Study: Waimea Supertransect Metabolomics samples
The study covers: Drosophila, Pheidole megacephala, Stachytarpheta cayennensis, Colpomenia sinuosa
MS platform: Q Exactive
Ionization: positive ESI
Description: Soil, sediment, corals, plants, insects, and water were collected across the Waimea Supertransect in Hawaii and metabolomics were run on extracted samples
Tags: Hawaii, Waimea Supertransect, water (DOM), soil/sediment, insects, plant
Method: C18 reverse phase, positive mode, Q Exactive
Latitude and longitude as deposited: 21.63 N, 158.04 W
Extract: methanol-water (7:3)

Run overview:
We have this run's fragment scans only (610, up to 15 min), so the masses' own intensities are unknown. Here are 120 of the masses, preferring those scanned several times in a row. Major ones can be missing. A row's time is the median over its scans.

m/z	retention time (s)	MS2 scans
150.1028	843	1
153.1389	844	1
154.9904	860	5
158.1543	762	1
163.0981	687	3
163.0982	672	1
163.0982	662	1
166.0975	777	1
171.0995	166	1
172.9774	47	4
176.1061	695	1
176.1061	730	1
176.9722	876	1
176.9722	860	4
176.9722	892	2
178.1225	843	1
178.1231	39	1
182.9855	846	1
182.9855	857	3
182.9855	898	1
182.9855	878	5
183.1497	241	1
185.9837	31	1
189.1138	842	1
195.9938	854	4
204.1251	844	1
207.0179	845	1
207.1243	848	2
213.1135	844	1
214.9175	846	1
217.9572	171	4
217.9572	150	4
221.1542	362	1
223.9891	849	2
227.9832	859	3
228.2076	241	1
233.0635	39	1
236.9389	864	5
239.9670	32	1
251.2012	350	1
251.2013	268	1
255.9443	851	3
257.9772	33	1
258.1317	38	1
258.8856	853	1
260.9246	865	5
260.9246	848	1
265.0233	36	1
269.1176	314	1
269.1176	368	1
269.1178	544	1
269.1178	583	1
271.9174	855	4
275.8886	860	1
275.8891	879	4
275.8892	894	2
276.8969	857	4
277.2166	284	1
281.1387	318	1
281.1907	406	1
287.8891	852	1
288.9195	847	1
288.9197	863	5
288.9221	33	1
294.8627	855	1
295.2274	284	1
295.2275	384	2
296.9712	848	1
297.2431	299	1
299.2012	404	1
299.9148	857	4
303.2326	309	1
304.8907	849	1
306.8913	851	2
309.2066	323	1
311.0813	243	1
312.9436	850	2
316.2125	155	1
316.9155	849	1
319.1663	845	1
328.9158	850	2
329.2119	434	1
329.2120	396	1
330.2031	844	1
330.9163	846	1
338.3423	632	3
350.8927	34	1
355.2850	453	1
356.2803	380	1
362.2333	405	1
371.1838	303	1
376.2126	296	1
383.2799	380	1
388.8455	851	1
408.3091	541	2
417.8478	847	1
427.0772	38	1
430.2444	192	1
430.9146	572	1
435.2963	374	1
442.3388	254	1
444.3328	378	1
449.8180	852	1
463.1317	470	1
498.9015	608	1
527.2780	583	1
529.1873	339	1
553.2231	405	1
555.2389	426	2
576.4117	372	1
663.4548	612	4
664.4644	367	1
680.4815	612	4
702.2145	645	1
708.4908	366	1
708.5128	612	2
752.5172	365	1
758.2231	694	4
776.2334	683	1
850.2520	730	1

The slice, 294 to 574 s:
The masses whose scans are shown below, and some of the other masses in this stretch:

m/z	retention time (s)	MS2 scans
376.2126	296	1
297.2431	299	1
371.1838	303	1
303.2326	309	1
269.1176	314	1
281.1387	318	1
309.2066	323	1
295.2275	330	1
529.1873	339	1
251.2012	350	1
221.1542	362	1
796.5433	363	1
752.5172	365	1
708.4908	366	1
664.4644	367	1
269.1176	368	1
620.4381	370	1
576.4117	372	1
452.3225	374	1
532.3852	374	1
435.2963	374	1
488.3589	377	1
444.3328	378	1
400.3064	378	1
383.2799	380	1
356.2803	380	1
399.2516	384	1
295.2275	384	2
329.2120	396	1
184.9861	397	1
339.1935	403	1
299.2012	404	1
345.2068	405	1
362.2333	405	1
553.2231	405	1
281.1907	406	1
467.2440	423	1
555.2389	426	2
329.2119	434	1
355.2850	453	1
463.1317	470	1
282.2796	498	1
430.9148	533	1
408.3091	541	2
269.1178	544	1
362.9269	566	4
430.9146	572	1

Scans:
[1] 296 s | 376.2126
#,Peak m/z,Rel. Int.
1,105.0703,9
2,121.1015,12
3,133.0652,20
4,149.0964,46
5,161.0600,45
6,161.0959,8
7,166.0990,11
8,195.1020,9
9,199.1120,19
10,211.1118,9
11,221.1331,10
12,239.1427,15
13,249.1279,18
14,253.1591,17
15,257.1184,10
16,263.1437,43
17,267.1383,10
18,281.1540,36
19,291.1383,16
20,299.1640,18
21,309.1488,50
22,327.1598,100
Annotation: Composition C21H30NO5+; not identified further. (p = 0.99).
Annotated peaks:
  105.0703 = C8H9+
  121.1015 = C9H13+
  133.0652 = C9H9O+
  149.0964 = C10H13O+
  161.0600 = C10H9O2+
  161.0959 = C11H13O+
  166.0990 = C10H14O2+•
  195.1020 = C11H15O3+
  199.1120 = C14H15O+
  211.1118 = C15H15O+
  249.1279 = C18H17O+
  253.1591 = C18H21O+
  257.1184 = C16H17O3+
  263.1437 = C19H19O+
  267.1383 = C18H19O2+
  281.1540 = C19H21O2+
  291.1383 = C20H19O2+
  309.1488 = C20H21O3+
  327.1598 = C20H23O4+

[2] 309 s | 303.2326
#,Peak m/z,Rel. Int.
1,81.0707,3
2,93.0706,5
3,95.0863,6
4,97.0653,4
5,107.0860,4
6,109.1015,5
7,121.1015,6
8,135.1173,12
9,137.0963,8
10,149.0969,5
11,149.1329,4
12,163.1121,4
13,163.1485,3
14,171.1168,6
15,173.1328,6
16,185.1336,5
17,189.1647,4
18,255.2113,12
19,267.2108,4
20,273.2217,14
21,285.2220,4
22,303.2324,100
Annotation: Composition C20H31O2+; not identified further. (p = 1.00).
Annotated peaks:
  81.0707 = C6H9+
  93.0706 = C7H9+
  95.0863 = C7H11+
  97.0653 = C6H9O+
  107.0860 = C8H11+
  109.1015 = C8H13+
  121.1015 = C9H13+
  135.1173 = C10H15+
  137.0963 = C9H13O+
  149.0969 = C10H13O+
  149.1329 = C11H17+
  163.1121 = C11H15O+
  163.1485 = C12H19+
  171.1168 = C13H15+
  173.1328 = C13H17+
  185.1336 = C14H17+
  189.1647 = C14H21+
  255.2113 = C19H27+
  273.2217 = C19H29O+
  285.2220 = C20H29O+
  303.2324 = C20H31O2+ (precursor)

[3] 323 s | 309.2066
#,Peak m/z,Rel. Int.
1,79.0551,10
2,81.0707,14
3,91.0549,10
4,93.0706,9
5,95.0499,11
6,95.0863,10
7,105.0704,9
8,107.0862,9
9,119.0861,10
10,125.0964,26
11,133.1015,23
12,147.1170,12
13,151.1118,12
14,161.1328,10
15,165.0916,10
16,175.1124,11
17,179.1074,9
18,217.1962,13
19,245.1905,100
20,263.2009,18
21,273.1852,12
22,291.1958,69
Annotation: Composition C18H29O4+; not identified further. (p = 1.00).
Annotated peaks:
  79.0551 = C6H7+
  81.0707 = C6H9+
  91.0549 = C7H7+
  93.0706 = C7H9+
  95.0499 = C6H7O+
  95.0863 = C7H11+
  105.0704 = C8H9+
  107.0862 = C8H11+
  119.0861 = C9H11+
  125.0964 = C8H13O+
  133.1015 = C10H13+
  147.1170 = C11H15+
  151.1118 = C10H15O+
  161.1328 = C12H17+
  165.0916 = C10H13O2+
  175.1124 = C12H15O+
  179.1074 = C11H15O2+
  217.1962 = C16H25+
  245.1905 = C17H25O+
  263.2009 = C17H27O2+
  273.1852 = C18H25O2+
  291.1958 = C18H27O3+

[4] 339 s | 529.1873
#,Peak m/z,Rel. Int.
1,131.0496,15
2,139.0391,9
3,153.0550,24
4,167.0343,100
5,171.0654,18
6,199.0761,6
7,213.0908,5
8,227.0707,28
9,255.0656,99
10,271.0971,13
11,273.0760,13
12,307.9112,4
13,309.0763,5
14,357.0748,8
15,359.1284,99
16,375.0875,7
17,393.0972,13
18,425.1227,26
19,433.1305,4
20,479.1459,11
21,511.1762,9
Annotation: C31H29O8+; most likely C31H28O8 as [M+H]+. No structure assigned. (p = 0.96).
Annotated peaks:
  131.0496 = C9H7O+
  139.0391 = C7H7O3+
  153.0550 = C8H9O3+
  167.0343 = C8H7O4+
  171.0654 = C8H11O4+
  199.0761 = C13H11O2+
  227.0707 = C14H11O3+
  255.0656 = C15H11O4+
  271.0971 = C16H15O4+
  273.0760 = C15H13O5+
  309.0763 = C18H13O5+
  359.1284 = C23H19O4+
  375.0875 = C22H15O6+
  393.0972 = C22H17O7+
  433.1305 = C25H21O7+
  511.1762 = C31H27O7+

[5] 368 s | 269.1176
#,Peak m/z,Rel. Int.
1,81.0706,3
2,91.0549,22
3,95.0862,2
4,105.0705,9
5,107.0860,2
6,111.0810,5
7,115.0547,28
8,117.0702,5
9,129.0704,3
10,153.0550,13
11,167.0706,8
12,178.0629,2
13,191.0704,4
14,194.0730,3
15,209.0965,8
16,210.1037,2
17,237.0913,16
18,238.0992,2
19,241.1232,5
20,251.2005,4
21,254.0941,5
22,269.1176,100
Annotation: Composition C17H17O3+; not identified further. (p = 1.00).
Annotated peaks:
  81.0706 = C6H9+
  91.0549 = C7H7+
  95.0862 = C7H11+
  105.0705 = C8H9+
  107.0860 = C8H11+
  111.0810 = C7H11O+
  115.0547 = C9H7+
  117.0702 = C9H9+
  129.0704 = C10H9+
  153.0550 = C8H9O3+
  167.0706 = C9H11O3+
  191.0704 = C11H11O3+
  209.0965 = C15H13O+
  237.0913 = C16H13O2+
  241.1232 = C16H17O2+
  254.0941 = C16H14O3+•
  269.1176 = C17H17O3+ (precursor)

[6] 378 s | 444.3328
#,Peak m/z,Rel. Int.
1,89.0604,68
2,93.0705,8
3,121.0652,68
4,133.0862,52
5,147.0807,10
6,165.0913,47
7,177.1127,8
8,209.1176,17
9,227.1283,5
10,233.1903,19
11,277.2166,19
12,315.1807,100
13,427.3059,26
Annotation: [M+NH4]+ of C24H42O6, probably CC(C)(C)CC(C)(C)c1ccc(OCCOCCOCCOCCOCCO)cc1. (p = 0.77). Class: Benzene and substituted derivatives.
Ranked candidates for C24H42O6 [M+NH4]+:
  0.77 CC(C)(C)CC(C)(C)c1ccc(OCCOCCOCCOCCOCCO)cc1
  0.23 other
Annotated peaks:
  93.0705 = C7H9+
  121.0652 = C8H9O+
  147.0807 = C10H11O+
  165.0913 = C10H13O2+
  209.1176 = C12H17O3+
  227.1283 = C12H19O4+
  233.1903 = C16H25O+ (piece *CCOc1ccc(C(C)(C)CC(C)(C)C)cc1)
  315.1807 = C16H27O6+ (piece *c1ccc(OCCOCCOCCOCCOCCO)cc1)
  427.3059 = C24H43O6+

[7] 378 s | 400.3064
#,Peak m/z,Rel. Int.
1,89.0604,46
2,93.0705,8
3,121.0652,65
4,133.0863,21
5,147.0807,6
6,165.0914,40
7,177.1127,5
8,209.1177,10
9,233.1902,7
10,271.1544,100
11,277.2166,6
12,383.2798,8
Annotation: [M+NH4]+ of C22H38O5, probably Triton X-45(n=4), CC(C)(C)CC(C)(C)c1ccc(OCCOCCOCCOCCO)cc1. (p = 0.79). Class: Benzene and substituted derivatives.
Ranked candidates for C22H38O5 [M+NH4]+:
  0.79 Triton X-45(n=4), CC(C)(C)CC(C)(C)c1ccc(OCCOCCOCCOCCO)cc1
  0.21 other
Annotated peaks:
  93.0705 = C7H9+
  121.0652 = C8H9O+
  147.0807 = C10H11O+
  165.0914 = C10H13O2+
  209.1177 = C12H17O3+
  271.1544 = C14H23O5+ (piece *c1ccc(OCCOCCOCCOCCO)cc1)
  383.2798 = C22H39O5+

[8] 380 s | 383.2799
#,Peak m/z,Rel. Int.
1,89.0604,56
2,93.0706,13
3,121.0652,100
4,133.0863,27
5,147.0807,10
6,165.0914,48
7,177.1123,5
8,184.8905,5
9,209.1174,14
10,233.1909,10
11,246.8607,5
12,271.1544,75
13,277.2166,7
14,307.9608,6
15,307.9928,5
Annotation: Appears at about the same time as scan 7, and the two masses fit one molecule, C22H38O5, as [M+NH4]+ there and [M+H]+ here. [M+H]+ of C22H38O5, probably Triton X-45(n=4), CC(C)(C)CC(C)(C)c1ccc(OCCOCCOCCOCCO)cc1. (p = 0.75). Class: Benzene and substituted derivatives.
Ranked candidates for C22H38O5 [M+H]+:
  0.75 Triton X-45(n=4), CC(C)(C)CC(C)(C)c1ccc(OCCOCCOCCOCCO)cc1
  0.25 other
Annotated peaks:
  93.0706 = C7H9+
  121.0652 = C8H9O+
  147.0807 = C10H11O+
  165.0914 = C10H13O2+
  209.1174 = C12H17O3+
  233.1909 = C16H25O+ (piece *CCOc1ccc(C(C)(C)CC(C)(C)C)cc1)
  271.1544 = C14H23O5+ (piece *c1ccc(OCCOCCOCCOCCO)cc1)
  277.2166 = C18H29O2+ (piece *CCOCCOc1ccc(C(C)(C)CC(C)(C)C)cc1)

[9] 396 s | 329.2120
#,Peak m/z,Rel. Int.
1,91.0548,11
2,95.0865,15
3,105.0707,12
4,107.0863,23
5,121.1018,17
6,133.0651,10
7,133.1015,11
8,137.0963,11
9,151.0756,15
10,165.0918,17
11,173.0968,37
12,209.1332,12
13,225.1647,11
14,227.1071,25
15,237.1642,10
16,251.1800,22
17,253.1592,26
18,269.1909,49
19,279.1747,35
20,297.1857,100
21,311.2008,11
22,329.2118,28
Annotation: Composition C21H29O3+; not identified further. (p = 1.00).
Annotated peaks:
  91.0548 = C7H7+
  95.0865 = C7H11+
  105.0707 = C8H9+
  107.0863 = C8H11+
  121.1018 = C9H13+
  133.0651 = C9H9O+
  133.1015 = C10H13+
  137.0963 = C9H13O+
  151.0756 = C9H11O2+
  165.0918 = C10H13O2+
  173.0968 = C12H13O+
  209.1332 = C16H17+
  225.1647 = C17H21+
  227.1071 = C15H15O2+
  237.1642 = C18H21+
  251.1800 = C19H23+
  253.1592 = C18H21O+
  269.1909 = C19H25O+
  279.1747 = C20H23O+
  297.1857 = C20H25O2+
  311.2008 = C21H27O2+
  329.2118 = C21H29O3+ (precursor)

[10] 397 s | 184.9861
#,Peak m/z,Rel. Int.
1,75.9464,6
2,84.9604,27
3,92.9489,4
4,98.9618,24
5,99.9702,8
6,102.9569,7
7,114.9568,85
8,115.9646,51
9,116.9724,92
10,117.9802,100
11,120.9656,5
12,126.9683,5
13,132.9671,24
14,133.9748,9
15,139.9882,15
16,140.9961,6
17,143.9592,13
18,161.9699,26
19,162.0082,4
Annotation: Likely inorganic or metal-containing ion. (p = 0.80)

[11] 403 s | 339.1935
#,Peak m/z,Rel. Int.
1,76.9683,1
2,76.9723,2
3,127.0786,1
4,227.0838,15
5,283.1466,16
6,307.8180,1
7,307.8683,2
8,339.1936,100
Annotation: Composition C20H28NaO3+; not identified further. This ion alone may not settle the call.

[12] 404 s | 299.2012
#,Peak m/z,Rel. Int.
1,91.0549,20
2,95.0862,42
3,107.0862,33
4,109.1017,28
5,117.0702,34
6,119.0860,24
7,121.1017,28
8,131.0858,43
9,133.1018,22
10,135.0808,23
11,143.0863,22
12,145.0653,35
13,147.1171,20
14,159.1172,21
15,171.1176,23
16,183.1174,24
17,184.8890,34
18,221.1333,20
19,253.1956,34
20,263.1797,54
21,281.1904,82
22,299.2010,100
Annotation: Composition C20H27O2+; not identified further. (p = 1.00).
Annotated peaks:
  91.0549 = C7H7+
  95.0862 = C7H11+
  107.0862 = C8H11+
  109.1017 = C8H13+
  117.0702 = C9H9+
  119.0860 = C9H11+
  121.1017 = C9H13+
  131.0858 = C10H11+
  133.1018 = C10H13+
  135.0808 = C9H11O+
  143.0863 = C11H11+
  145.0653 = C10H9O+
  147.1171 = C11H15+
  159.1172 = C12H15+
  171.1176 = C13H15+
  183.1174 = C14H15+
  221.1333 = C17H17+
  253.1956 = C19H25+
  263.1797 = C20H23+
  281.1904 = C20H25O+
  299.2010 = C20H27O2+ (precursor)

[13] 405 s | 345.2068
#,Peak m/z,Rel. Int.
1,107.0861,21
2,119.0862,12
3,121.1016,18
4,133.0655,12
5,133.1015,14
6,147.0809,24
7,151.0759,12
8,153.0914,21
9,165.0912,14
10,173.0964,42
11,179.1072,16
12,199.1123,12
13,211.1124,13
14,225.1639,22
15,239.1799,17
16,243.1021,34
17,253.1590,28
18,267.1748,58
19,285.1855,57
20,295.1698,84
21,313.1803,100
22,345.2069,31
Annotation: Composition C21H29O4+; not identified further. (p = 1.00).
Annotated peaks:
  107.0861 = C8H11+
  119.0862 = C9H11+
  121.1016 = C9H13+
  133.0655 = C9H9O+
  133.1015 = C10H13+
  147.0809 = C10H11O+
  151.0759 = C9H11O2+
  153.0914 = C9H13O2+
  165.0912 = C10H13O2+
  173.0964 = C12H13O+
  179.1072 = C11H15O2+
  199.1123 = C14H15O+
  211.1124 = C15H15O+
  225.1639 = C17H21+
  239.1799 = C18H23+
  243.1021 = C15H15O3+
  253.1590 = C18H21O+
  267.1748 = C19H23O+
  285.1855 = C19H25O2+
  295.1698 = C20H23O2+
  313.1803 = C20H25O3+
  345.2069 = C21H29O4+ (precursor)

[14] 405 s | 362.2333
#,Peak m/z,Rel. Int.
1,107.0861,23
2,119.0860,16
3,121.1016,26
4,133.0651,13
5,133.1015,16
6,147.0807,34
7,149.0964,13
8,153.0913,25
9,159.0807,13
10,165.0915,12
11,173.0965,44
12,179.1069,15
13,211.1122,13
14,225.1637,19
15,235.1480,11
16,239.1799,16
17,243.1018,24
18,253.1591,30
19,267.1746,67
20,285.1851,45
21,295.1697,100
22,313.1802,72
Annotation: Composition C21H32NO4+; not identified further. (p = 0.99).
Annotated peaks:
  107.0861 = C8H11+
  119.0860 = C9H11+
  121.1016 = C9H13+
  133.0651 = C9H9O+
  133.1015 = C10H13+
  147.0807 = C10H11O+
  149.0964 = C10H13O+
  153.0913 = C9H13O2+
  159.0807 = C11H11O+
  165.0915 = C10H13O2+
  173.0965 = C12H13O+
  179.1069 = C11H15O2+
  225.1637 = C17H21+
  239.1799 = C18H23+
  253.1591 = C18H21O+
  267.1746 = C19H23O+
  285.1851 = C19H25O2+
  295.1697 = C20H23O2+
  313.1802 = C20H25O3+

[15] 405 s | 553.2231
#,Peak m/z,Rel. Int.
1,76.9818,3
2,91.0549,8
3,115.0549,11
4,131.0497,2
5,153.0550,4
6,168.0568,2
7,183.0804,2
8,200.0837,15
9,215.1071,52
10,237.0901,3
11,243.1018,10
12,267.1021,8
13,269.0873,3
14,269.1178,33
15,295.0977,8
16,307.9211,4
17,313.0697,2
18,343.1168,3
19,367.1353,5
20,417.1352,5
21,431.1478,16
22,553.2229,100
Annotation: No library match. No formula scored well.

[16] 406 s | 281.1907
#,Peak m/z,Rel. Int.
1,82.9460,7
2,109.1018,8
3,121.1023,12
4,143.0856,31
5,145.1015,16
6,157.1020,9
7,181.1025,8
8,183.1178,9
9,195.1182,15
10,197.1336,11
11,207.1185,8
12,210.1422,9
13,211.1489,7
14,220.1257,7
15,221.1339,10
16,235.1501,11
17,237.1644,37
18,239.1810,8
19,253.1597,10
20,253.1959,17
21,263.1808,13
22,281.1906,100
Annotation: Composition C20H25O+; not identified further. (p = 0.99).
Annotated peaks:
  109.1018 = C8H13+
  121.1023 = C9H13+
  143.0856 = C11H11+
  145.1015 = C11H13+
  157.1020 = C12H13+
  181.1025 = C14H13+
  183.1178 = C14H15+
  195.1182 = C15H15+
  197.1336 = C15H17+
  207.1185 = C16H15+
  211.1489 = C16H19+
  220.1257 = C17H16+•
  221.1339 = C17H17+
  237.1644 = C18H21+
  239.1810 = C18H23+
  253.1597 = C18H21O+
  253.1959 = C19H25+
  263.1808 = C20H23+
  281.1906 = C20H25O+ (precursor)

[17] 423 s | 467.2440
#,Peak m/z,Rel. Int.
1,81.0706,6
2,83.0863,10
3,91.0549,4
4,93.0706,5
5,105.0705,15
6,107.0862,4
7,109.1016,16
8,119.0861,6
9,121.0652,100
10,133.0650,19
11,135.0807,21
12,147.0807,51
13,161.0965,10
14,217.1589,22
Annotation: Best ion formula, uncertain: C28H35O6+. (p = 0.64).
Annotated peaks:
  81.0706 = C6H9+
  83.0863 = C6H11+
  91.0549 = C7H7+
  93.0706 = C7H9+
  105.0705 = C8H9+
  107.0862 = C8H11+
  109.1016 = C8H13+
  119.0861 = C9H11+
  121.0652 = C8H9O+
  133.0650 = C9H9O+
  135.0807 = C9H11O+
  147.0807 = C10H11O+
  161.0965 = C11H13O+
  217.1589 = C15H21O+

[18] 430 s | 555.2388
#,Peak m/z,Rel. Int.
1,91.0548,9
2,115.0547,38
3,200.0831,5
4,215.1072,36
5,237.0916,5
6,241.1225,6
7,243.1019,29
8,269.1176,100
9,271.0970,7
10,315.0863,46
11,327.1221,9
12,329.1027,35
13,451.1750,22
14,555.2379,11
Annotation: Best ion formula, uncertain: C34H35O7+. (p = 0.86).
Annotated peaks:
  91.0548 = C7H7+
  115.0547 = C9H7+
  215.1072 = C14H15O2+
  237.0916 = C16H13O2+
  241.1225 = C16H17O2+
  243.1019 = C15H15O3+
  269.1176 = C17H17O3+
  271.0970 = C16H15O4+
  329.1027 = C18H17O6+
  555.2379 = C34H35O7+ (precursor)

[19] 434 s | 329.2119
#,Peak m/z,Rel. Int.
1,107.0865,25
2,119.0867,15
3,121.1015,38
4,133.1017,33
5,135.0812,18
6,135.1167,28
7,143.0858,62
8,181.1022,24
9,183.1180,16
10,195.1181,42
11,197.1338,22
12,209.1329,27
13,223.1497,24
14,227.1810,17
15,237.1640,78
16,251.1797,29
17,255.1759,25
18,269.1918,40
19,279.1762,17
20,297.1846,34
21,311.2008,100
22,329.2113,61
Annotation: Composition C21H29O3+; not identified further. (p = 1.00).
Annotated peaks:
  107.0865 = C8H11+
  119.0867 = C9H11+
  121.1015 = C9H13+
  133.1017 = C10H13+
  135.0812 = C9H11O+
  135.1167 = C10H15+
  143.0858 = C11H11+
  181.1022 = C14H13+
  183.1180 = C14H15+
  195.1181 = C15H15+
  197.1338 = C15H17+
  209.1329 = C16H17+
  223.1497 = C17H19+
  227.1810 = C17H23+
  237.1640 = C18H21+
  251.1797 = C19H23+
  255.1759 = C18H23O+
  269.1918 = C19H25O+
  279.1762 = C20H23O+
  311.2008 = C21H27O2+
  329.2113 = C21H29O3+ (precursor)

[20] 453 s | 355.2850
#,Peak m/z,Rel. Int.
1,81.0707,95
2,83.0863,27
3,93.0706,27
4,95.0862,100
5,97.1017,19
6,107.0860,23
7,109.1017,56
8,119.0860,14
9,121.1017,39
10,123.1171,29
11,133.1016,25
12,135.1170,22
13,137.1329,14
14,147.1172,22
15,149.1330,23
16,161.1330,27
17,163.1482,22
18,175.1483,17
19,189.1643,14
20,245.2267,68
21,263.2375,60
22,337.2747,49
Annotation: C21H39O4+; most likely C21H38O4 as [M+H]+. No structure assigned. (p = 0.95).
Annotated peaks:
  81.0707 = C6H9+
  83.0863 = C6H11+
  93.0706 = C7H9+
  95.0862 = C7H11+
  97.1017 = C7H13+
  107.0860 = C8H11+
  109.1017 = C8H13+
  119.0860 = C9H11+
  121.1017 = C9H13+
  123.1171 = C9H15+
  133.1016 = C10H13+
  135.1170 = C10H15+
  137.1329 = C10H17+
  147.1172 = C11H15+
  149.1330 = C11H17+
  161.1330 = C12H17+
  163.1482 = C12H19+
  175.1483 = C13H19+
  189.1643 = C14H21+
  245.2267 = C18H29+
  263.2375 = C18H31O+
  337.2747 = C21H37O3+

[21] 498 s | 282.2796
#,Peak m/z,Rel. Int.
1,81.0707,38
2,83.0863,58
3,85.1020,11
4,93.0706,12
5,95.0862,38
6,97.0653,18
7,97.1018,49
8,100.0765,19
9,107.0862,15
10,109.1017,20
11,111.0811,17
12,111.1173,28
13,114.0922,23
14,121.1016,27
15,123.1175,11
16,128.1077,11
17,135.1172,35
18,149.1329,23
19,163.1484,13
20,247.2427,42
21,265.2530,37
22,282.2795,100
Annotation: A weak lead: FA 18:1 amide, C18H35NO, [M+H]+. (p = 0.52).
Annotated peaks:
  81.0707 = C6H9+
  83.0863 = C6H11+
  85.1020 = C6H13+
  93.0706 = C7H9+
  95.0862 = C7H11+
  97.0653 = C6H9O+
  97.1018 = C7H13+
  100.0765 = C5H10NO+
  107.0862 = C8H11+
  109.1017 = C8H13+
  111.0811 = C7H11O+
  111.1173 = C8H15+
  114.0922 = C6H12NO+
  121.1016 = C9H13+
  123.1175 = C9H15+
  128.1077 = C7H14NO+
  135.1172 = C10H15+
  149.1329 = C11H17+
  247.2427 = C18H31+
  265.2530 = C18H33O+
  282.2795 = C18H36NO+ (precursor)

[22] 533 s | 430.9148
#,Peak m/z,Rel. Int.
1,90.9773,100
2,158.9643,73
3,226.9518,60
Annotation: Likely salt cluster ion. (p = 0.84)

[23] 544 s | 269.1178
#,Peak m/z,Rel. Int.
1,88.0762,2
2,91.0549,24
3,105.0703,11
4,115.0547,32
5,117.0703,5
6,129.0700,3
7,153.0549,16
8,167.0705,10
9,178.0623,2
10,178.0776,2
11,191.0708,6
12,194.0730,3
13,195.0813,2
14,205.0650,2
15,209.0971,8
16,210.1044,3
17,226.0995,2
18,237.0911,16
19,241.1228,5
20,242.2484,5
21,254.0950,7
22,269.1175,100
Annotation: Composition C17H17O3+; not identified further. (p = 1.00).
Annotated peaks:
  91.0549 = C7H7+
  105.0703 = C8H9+
  115.0547 = C9H7+
  117.0703 = C9H9+
  129.0700 = C10H9+
  153.0549 = C8H9O3+
  167.0705 = C9H11O3+
  191.0708 = C11H11O3+
  194.0730 = C14H10O+•
  195.0813 = C14H11O+
  205.0650 = C15H9O+
  209.0971 = C15H13O+
  237.0911 = C16H13O2+
  241.1228 = C16H17O2+
  254.0950 = C16H14O3+•
  269.1175 = C17H17O3+ (precursor)

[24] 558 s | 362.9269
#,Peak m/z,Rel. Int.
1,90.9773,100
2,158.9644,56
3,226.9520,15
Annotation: Likely salt cluster ion. (p = 0.94)

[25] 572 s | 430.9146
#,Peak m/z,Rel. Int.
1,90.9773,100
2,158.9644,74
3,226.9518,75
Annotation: Likely salt cluster ion. (p = 0.84)

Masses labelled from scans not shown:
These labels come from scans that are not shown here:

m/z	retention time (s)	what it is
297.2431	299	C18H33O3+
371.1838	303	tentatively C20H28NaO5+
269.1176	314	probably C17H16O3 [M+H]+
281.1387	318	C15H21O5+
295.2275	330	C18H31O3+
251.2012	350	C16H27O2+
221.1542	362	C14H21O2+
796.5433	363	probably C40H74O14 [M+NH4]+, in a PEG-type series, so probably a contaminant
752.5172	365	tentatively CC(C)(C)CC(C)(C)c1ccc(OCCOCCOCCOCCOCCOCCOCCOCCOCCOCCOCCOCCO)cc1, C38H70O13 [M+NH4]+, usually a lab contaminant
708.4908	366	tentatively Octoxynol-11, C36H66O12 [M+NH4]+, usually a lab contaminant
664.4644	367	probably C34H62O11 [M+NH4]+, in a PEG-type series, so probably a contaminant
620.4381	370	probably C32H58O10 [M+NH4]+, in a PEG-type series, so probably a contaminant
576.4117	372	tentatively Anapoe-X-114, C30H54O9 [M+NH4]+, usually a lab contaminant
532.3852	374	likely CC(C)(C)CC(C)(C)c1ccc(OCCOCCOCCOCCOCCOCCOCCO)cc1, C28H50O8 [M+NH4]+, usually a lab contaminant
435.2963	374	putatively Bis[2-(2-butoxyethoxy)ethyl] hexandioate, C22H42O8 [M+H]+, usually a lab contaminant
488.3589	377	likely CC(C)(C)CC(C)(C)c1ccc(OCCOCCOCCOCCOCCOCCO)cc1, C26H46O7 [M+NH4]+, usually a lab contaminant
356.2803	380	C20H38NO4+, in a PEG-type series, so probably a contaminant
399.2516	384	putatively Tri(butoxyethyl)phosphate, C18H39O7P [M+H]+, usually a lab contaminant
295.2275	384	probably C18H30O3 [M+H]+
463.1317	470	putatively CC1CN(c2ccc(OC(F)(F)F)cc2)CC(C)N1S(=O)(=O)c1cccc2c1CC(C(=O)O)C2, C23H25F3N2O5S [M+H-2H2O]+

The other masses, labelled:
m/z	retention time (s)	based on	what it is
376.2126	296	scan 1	C21H30NO5+
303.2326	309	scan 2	C20H31O2+
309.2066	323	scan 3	C18H29O4+
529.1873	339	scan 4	probably C31H28O8 [M+H]+
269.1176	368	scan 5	C17H17O3+
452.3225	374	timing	probably [M+NH4]+ of the molecule that gives 435.2963 (putatively Bis[2-(2-butoxyethoxy)ethyl] hexandioate), usually a lab contaminant
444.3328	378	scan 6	likely CC(C)(C)CC(C)(C)c1ccc(OCCOCCOCCOCCOCCO)cc1, C24H42O6 [M+NH4]+, usually a lab contaminant
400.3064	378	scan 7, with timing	probably [M+NH4]+ of the molecule that gives 383.2799 (likely Triton X-45(n=4)), usually a lab contaminant
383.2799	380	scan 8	likely Triton X-45(n=4), C22H38O5 [M+H]+, usually a lab contaminant
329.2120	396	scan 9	C21H29O3+
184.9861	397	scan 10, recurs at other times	probably an inorganic or metal-containing ion (perhaps background, or a peak's tail)
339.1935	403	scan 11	probably C20H28NaO3+
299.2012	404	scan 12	C20H27O2+
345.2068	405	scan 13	C21H29O4+
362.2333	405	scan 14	C21H32NO4+
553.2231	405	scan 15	unknown
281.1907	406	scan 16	C20H25O+
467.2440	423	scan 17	tentatively C28H35O6+
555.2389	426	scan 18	tentatively C34H35O7+
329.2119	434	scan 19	C21H29O3+
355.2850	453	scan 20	probably C21H38O4 [M+H]+
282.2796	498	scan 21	tentatively FA 18:1 amide, C18H35NO [M+H]+, usually a lab contaminant
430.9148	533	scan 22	probably a salt cluster ion
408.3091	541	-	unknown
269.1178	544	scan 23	C17H17O3+
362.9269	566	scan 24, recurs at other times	probably a salt cluster ion (perhaps background, or a peak's tail)
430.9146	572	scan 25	probably a salt cluster ion

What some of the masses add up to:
- At 374 s, 2 masses probably come from one molecule, putatively Bis[2-(2-butoxyethoxy)ethyl] hexandioate (C22H42O8), usually a lab contaminant: 435.2963 [M+H]+ and 452.3225 [M+NH4]+.
- At 380 s, 2 masses probably come from one molecule, likely Triton X-45(n=4) (C22H38O5), usually a lab contaminant: 383.2799 [M+H]+ and 400.3064 [M+NH4]+.